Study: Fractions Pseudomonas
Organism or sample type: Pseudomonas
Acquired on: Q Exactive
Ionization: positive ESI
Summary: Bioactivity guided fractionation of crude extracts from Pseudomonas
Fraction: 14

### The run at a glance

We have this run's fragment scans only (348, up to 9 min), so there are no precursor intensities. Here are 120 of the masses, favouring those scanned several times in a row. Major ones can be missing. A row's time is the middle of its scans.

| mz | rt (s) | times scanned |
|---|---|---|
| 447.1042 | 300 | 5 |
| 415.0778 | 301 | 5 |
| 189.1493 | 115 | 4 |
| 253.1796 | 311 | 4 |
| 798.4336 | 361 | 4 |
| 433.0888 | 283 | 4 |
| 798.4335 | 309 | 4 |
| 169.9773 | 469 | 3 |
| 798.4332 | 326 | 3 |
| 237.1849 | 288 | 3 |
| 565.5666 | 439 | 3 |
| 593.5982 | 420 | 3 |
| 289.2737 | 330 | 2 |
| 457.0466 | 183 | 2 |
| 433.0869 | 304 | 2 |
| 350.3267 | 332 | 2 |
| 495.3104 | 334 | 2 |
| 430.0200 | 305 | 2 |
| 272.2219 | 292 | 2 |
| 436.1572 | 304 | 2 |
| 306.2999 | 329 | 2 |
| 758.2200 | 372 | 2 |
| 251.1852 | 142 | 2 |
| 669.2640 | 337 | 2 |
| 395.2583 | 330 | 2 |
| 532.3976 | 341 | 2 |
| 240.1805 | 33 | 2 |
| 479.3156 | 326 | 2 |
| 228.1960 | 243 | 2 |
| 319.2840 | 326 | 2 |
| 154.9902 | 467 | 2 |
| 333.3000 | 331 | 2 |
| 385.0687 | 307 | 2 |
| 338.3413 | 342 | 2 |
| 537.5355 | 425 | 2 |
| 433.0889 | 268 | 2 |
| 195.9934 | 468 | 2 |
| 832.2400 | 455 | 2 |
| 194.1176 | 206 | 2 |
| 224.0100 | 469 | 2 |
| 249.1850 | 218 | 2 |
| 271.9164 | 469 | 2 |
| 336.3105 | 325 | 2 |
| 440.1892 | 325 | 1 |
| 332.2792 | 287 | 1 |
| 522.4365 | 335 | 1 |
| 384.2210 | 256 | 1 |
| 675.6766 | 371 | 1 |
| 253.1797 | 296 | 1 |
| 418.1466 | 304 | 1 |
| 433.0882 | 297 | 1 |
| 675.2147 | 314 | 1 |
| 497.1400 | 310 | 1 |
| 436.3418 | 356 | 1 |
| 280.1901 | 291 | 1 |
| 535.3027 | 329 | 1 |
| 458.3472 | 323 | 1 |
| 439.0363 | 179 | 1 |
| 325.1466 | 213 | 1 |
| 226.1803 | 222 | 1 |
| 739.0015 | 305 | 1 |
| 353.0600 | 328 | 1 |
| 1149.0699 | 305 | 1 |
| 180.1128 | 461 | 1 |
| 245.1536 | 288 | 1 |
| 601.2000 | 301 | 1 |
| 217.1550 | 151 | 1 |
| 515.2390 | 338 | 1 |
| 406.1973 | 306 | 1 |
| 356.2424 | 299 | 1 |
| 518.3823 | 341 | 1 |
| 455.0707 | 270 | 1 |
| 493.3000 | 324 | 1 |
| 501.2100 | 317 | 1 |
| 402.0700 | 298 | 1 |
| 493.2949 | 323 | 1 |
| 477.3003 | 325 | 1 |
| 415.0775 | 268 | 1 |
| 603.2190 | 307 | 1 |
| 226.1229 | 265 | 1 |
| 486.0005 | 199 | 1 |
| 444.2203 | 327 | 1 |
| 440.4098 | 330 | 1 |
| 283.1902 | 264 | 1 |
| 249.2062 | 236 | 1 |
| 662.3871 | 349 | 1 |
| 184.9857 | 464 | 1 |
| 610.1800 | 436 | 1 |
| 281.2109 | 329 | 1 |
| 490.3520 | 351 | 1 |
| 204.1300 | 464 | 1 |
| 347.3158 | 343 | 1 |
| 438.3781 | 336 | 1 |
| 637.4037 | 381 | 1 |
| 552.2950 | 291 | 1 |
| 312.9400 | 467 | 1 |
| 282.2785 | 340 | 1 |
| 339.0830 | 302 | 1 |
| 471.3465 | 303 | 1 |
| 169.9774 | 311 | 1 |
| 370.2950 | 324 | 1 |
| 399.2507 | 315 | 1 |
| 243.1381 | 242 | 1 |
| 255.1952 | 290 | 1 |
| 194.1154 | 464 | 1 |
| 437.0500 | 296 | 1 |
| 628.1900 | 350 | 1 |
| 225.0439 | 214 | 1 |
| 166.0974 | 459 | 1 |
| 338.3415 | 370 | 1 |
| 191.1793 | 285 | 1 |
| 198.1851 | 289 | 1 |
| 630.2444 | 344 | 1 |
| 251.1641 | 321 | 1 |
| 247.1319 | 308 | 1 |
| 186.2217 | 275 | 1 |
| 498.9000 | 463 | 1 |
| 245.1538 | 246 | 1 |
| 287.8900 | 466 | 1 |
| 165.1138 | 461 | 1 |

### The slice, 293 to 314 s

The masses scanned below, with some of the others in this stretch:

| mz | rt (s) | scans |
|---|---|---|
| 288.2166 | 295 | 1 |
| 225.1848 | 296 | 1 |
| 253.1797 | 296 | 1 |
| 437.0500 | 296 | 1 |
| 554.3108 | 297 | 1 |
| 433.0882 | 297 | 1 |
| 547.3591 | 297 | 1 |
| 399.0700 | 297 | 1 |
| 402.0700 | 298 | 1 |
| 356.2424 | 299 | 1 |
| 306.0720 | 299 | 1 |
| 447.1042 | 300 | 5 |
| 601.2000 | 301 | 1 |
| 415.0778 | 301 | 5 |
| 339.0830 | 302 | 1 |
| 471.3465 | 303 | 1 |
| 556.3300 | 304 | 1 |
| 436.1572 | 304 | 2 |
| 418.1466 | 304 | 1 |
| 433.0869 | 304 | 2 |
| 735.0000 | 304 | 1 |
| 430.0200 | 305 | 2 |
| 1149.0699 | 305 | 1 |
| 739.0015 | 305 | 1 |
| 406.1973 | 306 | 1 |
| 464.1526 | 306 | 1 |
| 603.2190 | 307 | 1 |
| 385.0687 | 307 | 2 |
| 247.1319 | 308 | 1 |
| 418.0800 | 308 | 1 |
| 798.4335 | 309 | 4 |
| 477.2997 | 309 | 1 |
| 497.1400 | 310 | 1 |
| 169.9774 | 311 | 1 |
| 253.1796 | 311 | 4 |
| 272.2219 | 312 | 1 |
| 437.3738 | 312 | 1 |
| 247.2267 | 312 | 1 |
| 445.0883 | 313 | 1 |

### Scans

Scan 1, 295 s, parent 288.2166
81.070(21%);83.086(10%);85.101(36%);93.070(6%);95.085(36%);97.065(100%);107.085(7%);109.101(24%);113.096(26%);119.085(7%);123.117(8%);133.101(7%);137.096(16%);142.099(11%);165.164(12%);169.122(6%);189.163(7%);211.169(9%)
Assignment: Likely formula C15H26O4 ([M+NH4]+, ion C15H30NO4+).
Assigned peaks:
- m/z 211.169 C13H23O2+
- m/z 189.163 C14H21+
- m/z 169.122 C10H17O2+
- m/z 165.164 C12H21+
- m/z 137.096 C9H13O+
- m/z 133.101 C10H13+
- m/z 123.117 C9H15+
- m/z 119.085 C9H11+
- m/z 113.096 C7H13O+
- m/z 109.101 C8H13+
- m/z 107.085 C8H11+
- m/z 97.065 C6H9O+
- m/z 95.085 C7H11+
- m/z 93.070 C7H9+
- m/z 85.101 C6H13+
- m/z 83.086 C6H11+
- m/z 81.070 C6H9+

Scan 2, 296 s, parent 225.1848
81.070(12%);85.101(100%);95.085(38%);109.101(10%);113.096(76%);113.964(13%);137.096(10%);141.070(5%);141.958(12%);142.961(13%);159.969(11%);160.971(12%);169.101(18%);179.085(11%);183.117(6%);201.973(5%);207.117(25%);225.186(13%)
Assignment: The ion is C14H25O2+.
Assigned peaks:
- m/z 225.186 C14H25O2+ (precursor)
- m/z 137.096 C9H13O+
- m/z 113.096 C7H13O+
- m/z 109.101 C8H13+
- m/z 95.085 C7H11+
- m/z 85.101 C6H13+
- m/z 81.070 C6H9+

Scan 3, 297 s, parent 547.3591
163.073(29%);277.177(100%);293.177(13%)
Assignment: Ion formula probably C30H52NaO7+.
Candidates for C30H52O7 [M+Na]+, with the chance of each:
- CC(C)(O)C1CCC(C)(C2CCC(C)(C3CCC(C4(C)CCC(C5(C)CCC(C(C)(C)O)O5)O4)O3)O2)O1: 0.11
- other: 0.89
Assigned peaks:
- m/z 277.177 C15H26NaO3+
- m/z 163.073 C8H12NaO2+

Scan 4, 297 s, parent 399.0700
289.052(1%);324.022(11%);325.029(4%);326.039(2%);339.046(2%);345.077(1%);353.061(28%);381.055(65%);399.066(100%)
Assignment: Unknown.

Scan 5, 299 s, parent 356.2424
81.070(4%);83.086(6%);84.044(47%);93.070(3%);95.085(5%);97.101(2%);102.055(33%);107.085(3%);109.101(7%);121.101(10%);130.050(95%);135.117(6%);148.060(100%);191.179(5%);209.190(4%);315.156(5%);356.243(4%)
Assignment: Tentatively the lipid FA 14:1 amide of glutamic acid (C19H33NO5, [M+H]+).
Assigned peaks:
- m/z 356.243 C19H34NO5+ (precursor)
- m/z 191.179 C14H23+
- m/z 148.060 C5H10NO4+
- m/z 135.117 C10H15+
- m/z 130.050 C5H8NO3+
- m/z 121.101 C9H13+
- m/z 109.101 C8H13+
- m/z 102.055 C4H8NO2+
- m/z 95.085 C7H11+
- m/z 84.044 C4H6NO+
- m/z 83.086 C6H11+

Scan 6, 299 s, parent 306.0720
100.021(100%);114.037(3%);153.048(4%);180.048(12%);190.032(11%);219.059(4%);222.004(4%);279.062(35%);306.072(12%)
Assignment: Likely formula C14H15N3OS2 ([M+H]+, ion C14H16N3OS2+).
Candidates for C14H15N3OS2 [M+H]+, with the chance of each:
- CN1C(C#N)CSC1C1CSC(c2ccccc2O)=N1 (in silico): 0.16
- other: 0.84
Assigned peaks:
- m/z 306.072 C14H16N3OS2+ (precursor)
- m/z 279.062 C13H15N2OS2+
- m/z 190.032 C10H8NOS+
- m/z 180.048 C9H10NOS+
- m/z 153.048 C7H9N2S+
- m/z 100.021 C4H6NS+

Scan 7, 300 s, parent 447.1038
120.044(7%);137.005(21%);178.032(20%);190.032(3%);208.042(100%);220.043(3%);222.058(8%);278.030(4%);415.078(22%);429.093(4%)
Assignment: Likely formula C21H22N2O5S2 ([M+H]+, ion C21H23N2O5S2+).
Assigned peaks:
- m/z 429.093 C21H21N2O4S2+
- m/z 415.078 C20H19N2O4S2+
- m/z 278.030 C13H12NO2S2+
- m/z 222.058 C11H12NO2S+
- m/z 208.042 C10H10NO2S+
- m/z 178.032 C9H8NOS+
- m/z 137.005 C7H5OS+
- m/z 120.044 C7H6NO+

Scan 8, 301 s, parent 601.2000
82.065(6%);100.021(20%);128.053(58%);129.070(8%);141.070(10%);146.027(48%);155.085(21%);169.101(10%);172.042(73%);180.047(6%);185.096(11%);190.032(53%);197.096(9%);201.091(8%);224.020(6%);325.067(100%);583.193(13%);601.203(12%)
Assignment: Ion formula probably C30H37N2O7S2+.
Assigned peaks:
- m/z 601.203 C30H37N2O7S2+ (precursor)
- m/z 583.193 C30H35N2O6S2+
- m/z 201.091 C13H13O2+
- m/z 190.032 C10H8NOS+
- m/z 185.096 C13H13O+
- m/z 180.047 C9H10NOS+
- m/z 172.042 C7H10NO2S+
- m/z 169.101 C13H13+
- m/z 155.085 C12H11+
- m/z 146.027 C5H8NO2S+
- m/z 141.070 C11H9+
- m/z 129.070 C10H9+
- m/z 128.053 C6H10NS+
- m/z 100.021 C4H6NS+
- m/z 82.065 C5H8N+

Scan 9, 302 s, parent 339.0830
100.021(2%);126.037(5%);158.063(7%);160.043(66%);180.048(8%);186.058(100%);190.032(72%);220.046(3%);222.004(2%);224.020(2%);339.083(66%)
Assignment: Formula C15H18N2O3S2, ion [M+H]+. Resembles Pyochelin Methyl Ester (COC(=O)C1CSC(C2CSC(c3ccccc3O)=N2)N1C) but not peak for peak; possibly an isomer.
Assigned peaks:
- m/z 339.083 C15H19N2O3S2+ (precursor)
- m/z 222.004 C10H8NOS2+
- m/z 190.032 C10H8NOS+
- m/z 186.058 C8H12NO2S+
- m/z 180.048 C9H10NOS+
- m/z 160.043 C6H10NO2S+
- m/z 158.063 C7H12NOS+
- m/z 126.037 C6H8NS+
- m/z 100.021 C4H6NS+

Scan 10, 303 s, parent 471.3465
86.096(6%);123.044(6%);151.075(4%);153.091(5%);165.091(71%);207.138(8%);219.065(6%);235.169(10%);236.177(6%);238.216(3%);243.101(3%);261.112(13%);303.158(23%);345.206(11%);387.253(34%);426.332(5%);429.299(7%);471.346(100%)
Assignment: The ion is C30H47O4+.
Assigned peaks:
- m/z 471.346 C30H47O4+ (precursor)
- m/z 429.299 C27H41O4+
- m/z 387.253 C24H35O4+
- m/z 345.206 C21H29O4+
- m/z 303.158 C18H23O4+
- m/z 261.112 C15H17O4+
- m/z 243.101 C15H15O3+
- m/z 235.169 C15H23O2+
- m/z 219.065 C12H11O4+
- m/z 207.138 C13H19O2+
- m/z 165.091 C10H13O2+
- m/z 153.091 C9H13O2+
- m/z 151.075 C9H11O2+
- m/z 123.044 C7H7O2+

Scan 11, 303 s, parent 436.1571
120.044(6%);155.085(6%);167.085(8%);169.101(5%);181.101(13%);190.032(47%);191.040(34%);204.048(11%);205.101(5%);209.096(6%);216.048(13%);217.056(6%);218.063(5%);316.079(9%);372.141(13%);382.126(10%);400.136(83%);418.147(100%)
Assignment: Ion formula probably C25H26NO4S+. This scan alone may not settle the call.
Assigned peaks:
- m/z 418.147 C25H24NO3S+
- m/z 400.136 C25H22NO2S+
- m/z 382.126 C25H20NOS+
- m/z 372.141 C24H22NOS+
- m/z 316.079 C20H14NOS+
- m/z 218.063 C12H12NOS+
- m/z 216.048 C12H10NOS+
- m/z 209.096 C15H13O+
- m/z 205.101 C16H13+
- m/z 204.048 C11H10NOS+
- m/z 191.040 C10H9NOS+•
- m/z 190.032 C10H8NOS+
- m/z 181.101 C14H13+
- m/z 169.101 C13H13+
- m/z 167.085 C13H11+
- m/z 155.085 C12H11+
- m/z 120.044 C7H6NO+

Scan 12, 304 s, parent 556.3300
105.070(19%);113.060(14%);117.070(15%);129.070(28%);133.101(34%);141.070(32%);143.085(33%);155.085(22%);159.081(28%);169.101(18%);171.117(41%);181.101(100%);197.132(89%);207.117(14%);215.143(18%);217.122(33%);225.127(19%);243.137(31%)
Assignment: Likely formula C32H42O7 ([M+NH4]+, ion C32H46NO7+).
Assigned peaks:
- m/z 243.137 C16H19O2+
- m/z 225.127 C16H17O+
- m/z 217.122 C14H17O2+
- m/z 215.143 C15H19O+
- m/z 207.117 C16H15+
- m/z 197.132 C15H17+
- m/z 181.101 C14H13+
- m/z 171.117 C13H15+
- m/z 169.101 C13H13+
- m/z 159.081 C11H11O+
- m/z 155.085 C12H11+
- m/z 143.085 C11H11+
- m/z 141.070 C11H9+
- m/z 133.101 C10H13+
- m/z 129.070 C10H9+
- m/z 117.070 C9H9+
- m/z 113.060 C6H9O2+
- m/z 105.070 C8H9+

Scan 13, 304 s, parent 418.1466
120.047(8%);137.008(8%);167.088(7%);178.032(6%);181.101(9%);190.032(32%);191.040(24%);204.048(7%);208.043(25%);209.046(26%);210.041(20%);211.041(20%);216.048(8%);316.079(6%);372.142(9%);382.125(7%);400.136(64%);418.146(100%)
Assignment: Neutral losses: H2O to 400.136, 2 H2O to 382.125, CH2O2 to 372.142. Candidate ion formulas, none certain: C17H28N3O5S2+, score 0.36.

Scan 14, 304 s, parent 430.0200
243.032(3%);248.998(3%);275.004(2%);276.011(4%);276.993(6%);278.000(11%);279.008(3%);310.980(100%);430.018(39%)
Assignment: Ion formula probably C20H14Cl2N3O2S+. Another ion of the same compound would help confirm this.
Assigned peaks:
- m/z 430.018 C20H14Cl2N3O2S+ (precursor)
- m/z 310.980 C13H9Cl2N2OS+
- m/z 276.993 C13H7Cl2N2O+

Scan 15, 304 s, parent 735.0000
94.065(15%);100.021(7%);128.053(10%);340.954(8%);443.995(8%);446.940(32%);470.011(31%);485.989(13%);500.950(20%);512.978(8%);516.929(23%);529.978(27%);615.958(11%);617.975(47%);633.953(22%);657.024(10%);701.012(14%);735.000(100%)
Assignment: Neutral losses: H2S to 701.012. By mass alone: 94.065 C6H8N+.

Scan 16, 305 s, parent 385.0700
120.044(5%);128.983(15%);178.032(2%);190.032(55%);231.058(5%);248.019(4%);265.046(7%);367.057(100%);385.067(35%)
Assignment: Candidate ion formulas, none certain: C16H18FN2O4S2+, score 0.20.

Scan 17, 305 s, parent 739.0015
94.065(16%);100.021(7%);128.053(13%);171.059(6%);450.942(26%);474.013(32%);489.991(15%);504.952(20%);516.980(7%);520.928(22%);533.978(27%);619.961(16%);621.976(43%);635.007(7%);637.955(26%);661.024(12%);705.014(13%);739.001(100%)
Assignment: Neutral losses: H2S to 705.014. By mass alone: 94.065 C6H8N+.

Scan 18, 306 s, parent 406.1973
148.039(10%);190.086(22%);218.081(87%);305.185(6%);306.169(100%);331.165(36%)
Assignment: Ion formula probably C20H28N3O6+.
Assigned peaks:
- m/z 331.165 C18H23N2O4+
- m/z 306.169 C17H24NO4+
- m/z 305.185 C17H25N2O3+
- m/z 218.081 C12H12NO3+
- m/z 190.086 C11H12NO2+
- m/z 148.039 C8H6NO2+

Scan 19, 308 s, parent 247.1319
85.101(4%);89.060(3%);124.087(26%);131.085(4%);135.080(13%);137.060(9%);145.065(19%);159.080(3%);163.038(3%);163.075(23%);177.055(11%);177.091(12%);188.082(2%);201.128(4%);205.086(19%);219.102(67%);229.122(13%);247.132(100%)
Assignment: Ion formula probably C15H19O3+.
Assigned peaks:
- m/z 247.132 C15H19O3+ (precursor)
- m/z 229.122 C15H17O2+
- m/z 219.102 C13H15O3+
- m/z 205.086 C12H13O3+
- m/z 201.128 C14H17O+
- m/z 177.091 C11H13O2+
- m/z 177.055 C10H9O3+
- m/z 163.075 C10H11O2+
- m/z 159.080 C11H11O+
- m/z 145.065 C10H9O+
- m/z 137.060 C8H9O2+
- m/z 135.080 C9H11O+
- m/z 131.085 C10H11+
- m/z 85.101 C6H13+

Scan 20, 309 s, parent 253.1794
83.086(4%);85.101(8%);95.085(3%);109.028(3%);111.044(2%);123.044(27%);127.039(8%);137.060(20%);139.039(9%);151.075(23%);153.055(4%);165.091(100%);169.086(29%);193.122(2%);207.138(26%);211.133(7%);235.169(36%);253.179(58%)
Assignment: Likely formula C15H24O3 ([M+H]+, ion C15H25O3+).
Assigned peaks:
- m/z 253.179 C15H25O3+ (precursor)
- m/z 235.169 C15H23O2+
- m/z 211.133 C12H19O3+
- m/z 207.138 C13H19O2+
- m/z 169.086 C9H13O3+
- m/z 165.091 C10H13O2+
- m/z 153.055 C8H9O3+
- m/z 151.075 C9H11O2+
- m/z 139.039 C7H7O3+
- m/z 137.060 C8H9O2+
- m/z 127.039 C6H7O3+
- m/z 123.044 C7H7O2+
- m/z 85.101 C6H13+

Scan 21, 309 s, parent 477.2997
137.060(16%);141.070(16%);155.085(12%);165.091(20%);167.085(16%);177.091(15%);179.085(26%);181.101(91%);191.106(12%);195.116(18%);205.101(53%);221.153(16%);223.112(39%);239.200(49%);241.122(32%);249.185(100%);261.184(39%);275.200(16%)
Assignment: Ion formula probably C31H41O4+. This scan alone may not settle the call.
Assigned peaks:
- m/z 275.200 C18H27O2+
- m/z 261.184 C17H25O2+
- m/z 249.185 C16H25O2+
- m/z 241.122 C16H17O2+
- m/z 239.200 C15H27O2+
- m/z 223.112 C16H15O+
- m/z 221.153 C14H21O2+
- m/z 205.101 C16H13+
- m/z 195.116 C15H15+
- m/z 191.106 C12H15O2+
- m/z 181.101 C14H13+
- m/z 179.085 C14H11+
- m/z 177.091 C11H13O2+
- m/z 167.085 C13H11+
- m/z 165.091 C10H13O2+
- m/z 155.085 C12H11+
- m/z 141.070 C11H9+
- m/z 137.060 C8H9O2+

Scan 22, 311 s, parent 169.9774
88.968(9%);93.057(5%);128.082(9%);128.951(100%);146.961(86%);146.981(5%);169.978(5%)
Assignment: Reads as inorganic or metal-containing ion.

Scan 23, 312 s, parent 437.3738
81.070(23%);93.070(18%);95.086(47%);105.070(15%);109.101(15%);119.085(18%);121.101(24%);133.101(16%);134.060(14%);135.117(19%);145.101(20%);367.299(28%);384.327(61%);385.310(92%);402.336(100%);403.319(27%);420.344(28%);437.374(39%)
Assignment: C26H49N2O3+ fits the precursor's mass; [M+H]+ of C26H48N2O3. Structure not assigned.
Assigned peaks:
- m/z 437.374 C26H49N2O3+ (precursor)
- m/z 402.336 C26H44NO2+
- m/z 384.327 C26H42NO+
- m/z 145.101 C11H13+
- m/z 135.117 C10H15+
- m/z 134.060 C8H8NO+
- m/z 133.101 C10H13+
- m/z 121.101 C9H13+
- m/z 119.085 C9H11+
- m/z 109.101 C8H13+
- m/z 105.070 C8H9+
- m/z 95.086 C7H11+
- m/z 93.070 C7H9+
- m/z 81.070 C6H9+

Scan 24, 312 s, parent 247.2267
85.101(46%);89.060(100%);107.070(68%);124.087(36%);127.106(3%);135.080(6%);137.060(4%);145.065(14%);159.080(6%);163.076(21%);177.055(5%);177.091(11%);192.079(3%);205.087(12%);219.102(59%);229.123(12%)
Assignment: By mass alone: 107.070 C4H11O3+, 89.060 C4H9O2+, 85.101 C6H13+.

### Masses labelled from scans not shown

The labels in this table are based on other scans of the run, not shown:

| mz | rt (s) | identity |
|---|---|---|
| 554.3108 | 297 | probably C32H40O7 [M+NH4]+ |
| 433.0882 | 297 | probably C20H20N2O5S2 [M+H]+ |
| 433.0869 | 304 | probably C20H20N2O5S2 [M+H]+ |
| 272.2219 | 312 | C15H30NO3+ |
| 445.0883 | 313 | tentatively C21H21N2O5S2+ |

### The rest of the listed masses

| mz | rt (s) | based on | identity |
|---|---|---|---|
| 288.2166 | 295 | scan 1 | probably C15H26O4 [M+NH4]+ |
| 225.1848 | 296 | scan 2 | C14H25O2+ |
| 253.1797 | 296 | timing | probably [M+H-H2O]+ of the molecule that gives 288.2166 (C15H26O4) |
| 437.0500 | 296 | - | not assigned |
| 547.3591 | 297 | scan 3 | tentatively C30H52NaO7+ |
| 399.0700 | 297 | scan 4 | not assigned |
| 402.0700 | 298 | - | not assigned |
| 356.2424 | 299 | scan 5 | tentatively FA 14:1 amide of glutamic acid, C19H33NO5 [M+H]+ |
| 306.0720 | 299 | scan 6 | probably C14H15N3OS2 [M+H]+ |
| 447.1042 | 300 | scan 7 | probably C21H22N2O5S2 [M+H]+ |
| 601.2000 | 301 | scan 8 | tentatively C30H37N2O7S2+ |
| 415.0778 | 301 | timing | probably [M+H-H2O]+ of the molecule that gives 433.0869 (C20H20N2O5S2) |
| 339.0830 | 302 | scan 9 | tentatively Pyochelin Methyl Ester or an isomer, C15H18N2O3S2 [M+H]+ |
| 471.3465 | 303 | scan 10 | C30H47O4+ |
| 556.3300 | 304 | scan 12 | probably C32H42O7 [M+NH4]+ |
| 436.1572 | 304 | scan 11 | tentatively C25H26NO4S+ |
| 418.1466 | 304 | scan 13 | not assigned |
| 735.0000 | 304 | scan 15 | not assigned |
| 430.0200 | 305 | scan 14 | tentatively C20H14Cl2N3O2S+ |
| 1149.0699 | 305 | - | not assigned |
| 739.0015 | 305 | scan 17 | not assigned |
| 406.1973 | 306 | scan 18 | tentatively C20H28N3O6+ |
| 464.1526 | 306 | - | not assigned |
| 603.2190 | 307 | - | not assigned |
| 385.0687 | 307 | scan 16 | not assigned |
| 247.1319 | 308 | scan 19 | tentatively C15H19O3+ |
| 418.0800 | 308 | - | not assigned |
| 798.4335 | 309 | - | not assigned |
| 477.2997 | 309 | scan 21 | tentatively C31H41O4+ |
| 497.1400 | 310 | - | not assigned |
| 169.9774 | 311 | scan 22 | probably an inorganic or metal-containing ion |
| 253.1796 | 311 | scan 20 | probably C15H24O3 [M+H]+ |
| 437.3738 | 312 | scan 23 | probably C26H48N2O3 [M+H]+ |
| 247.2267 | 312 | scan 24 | not assigned |

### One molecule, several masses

- At 295 s, 2 masses probably come from one molecule, C15H26O4: 288.2166 [M+NH4]+ and 253.1797 [M+H-H2O]+.
- At 304 s, 2 masses probably come from one molecule, C20H20N2O5S2: 433.0869 [M+H]+ and 415.0778 [M+H-H2O]+.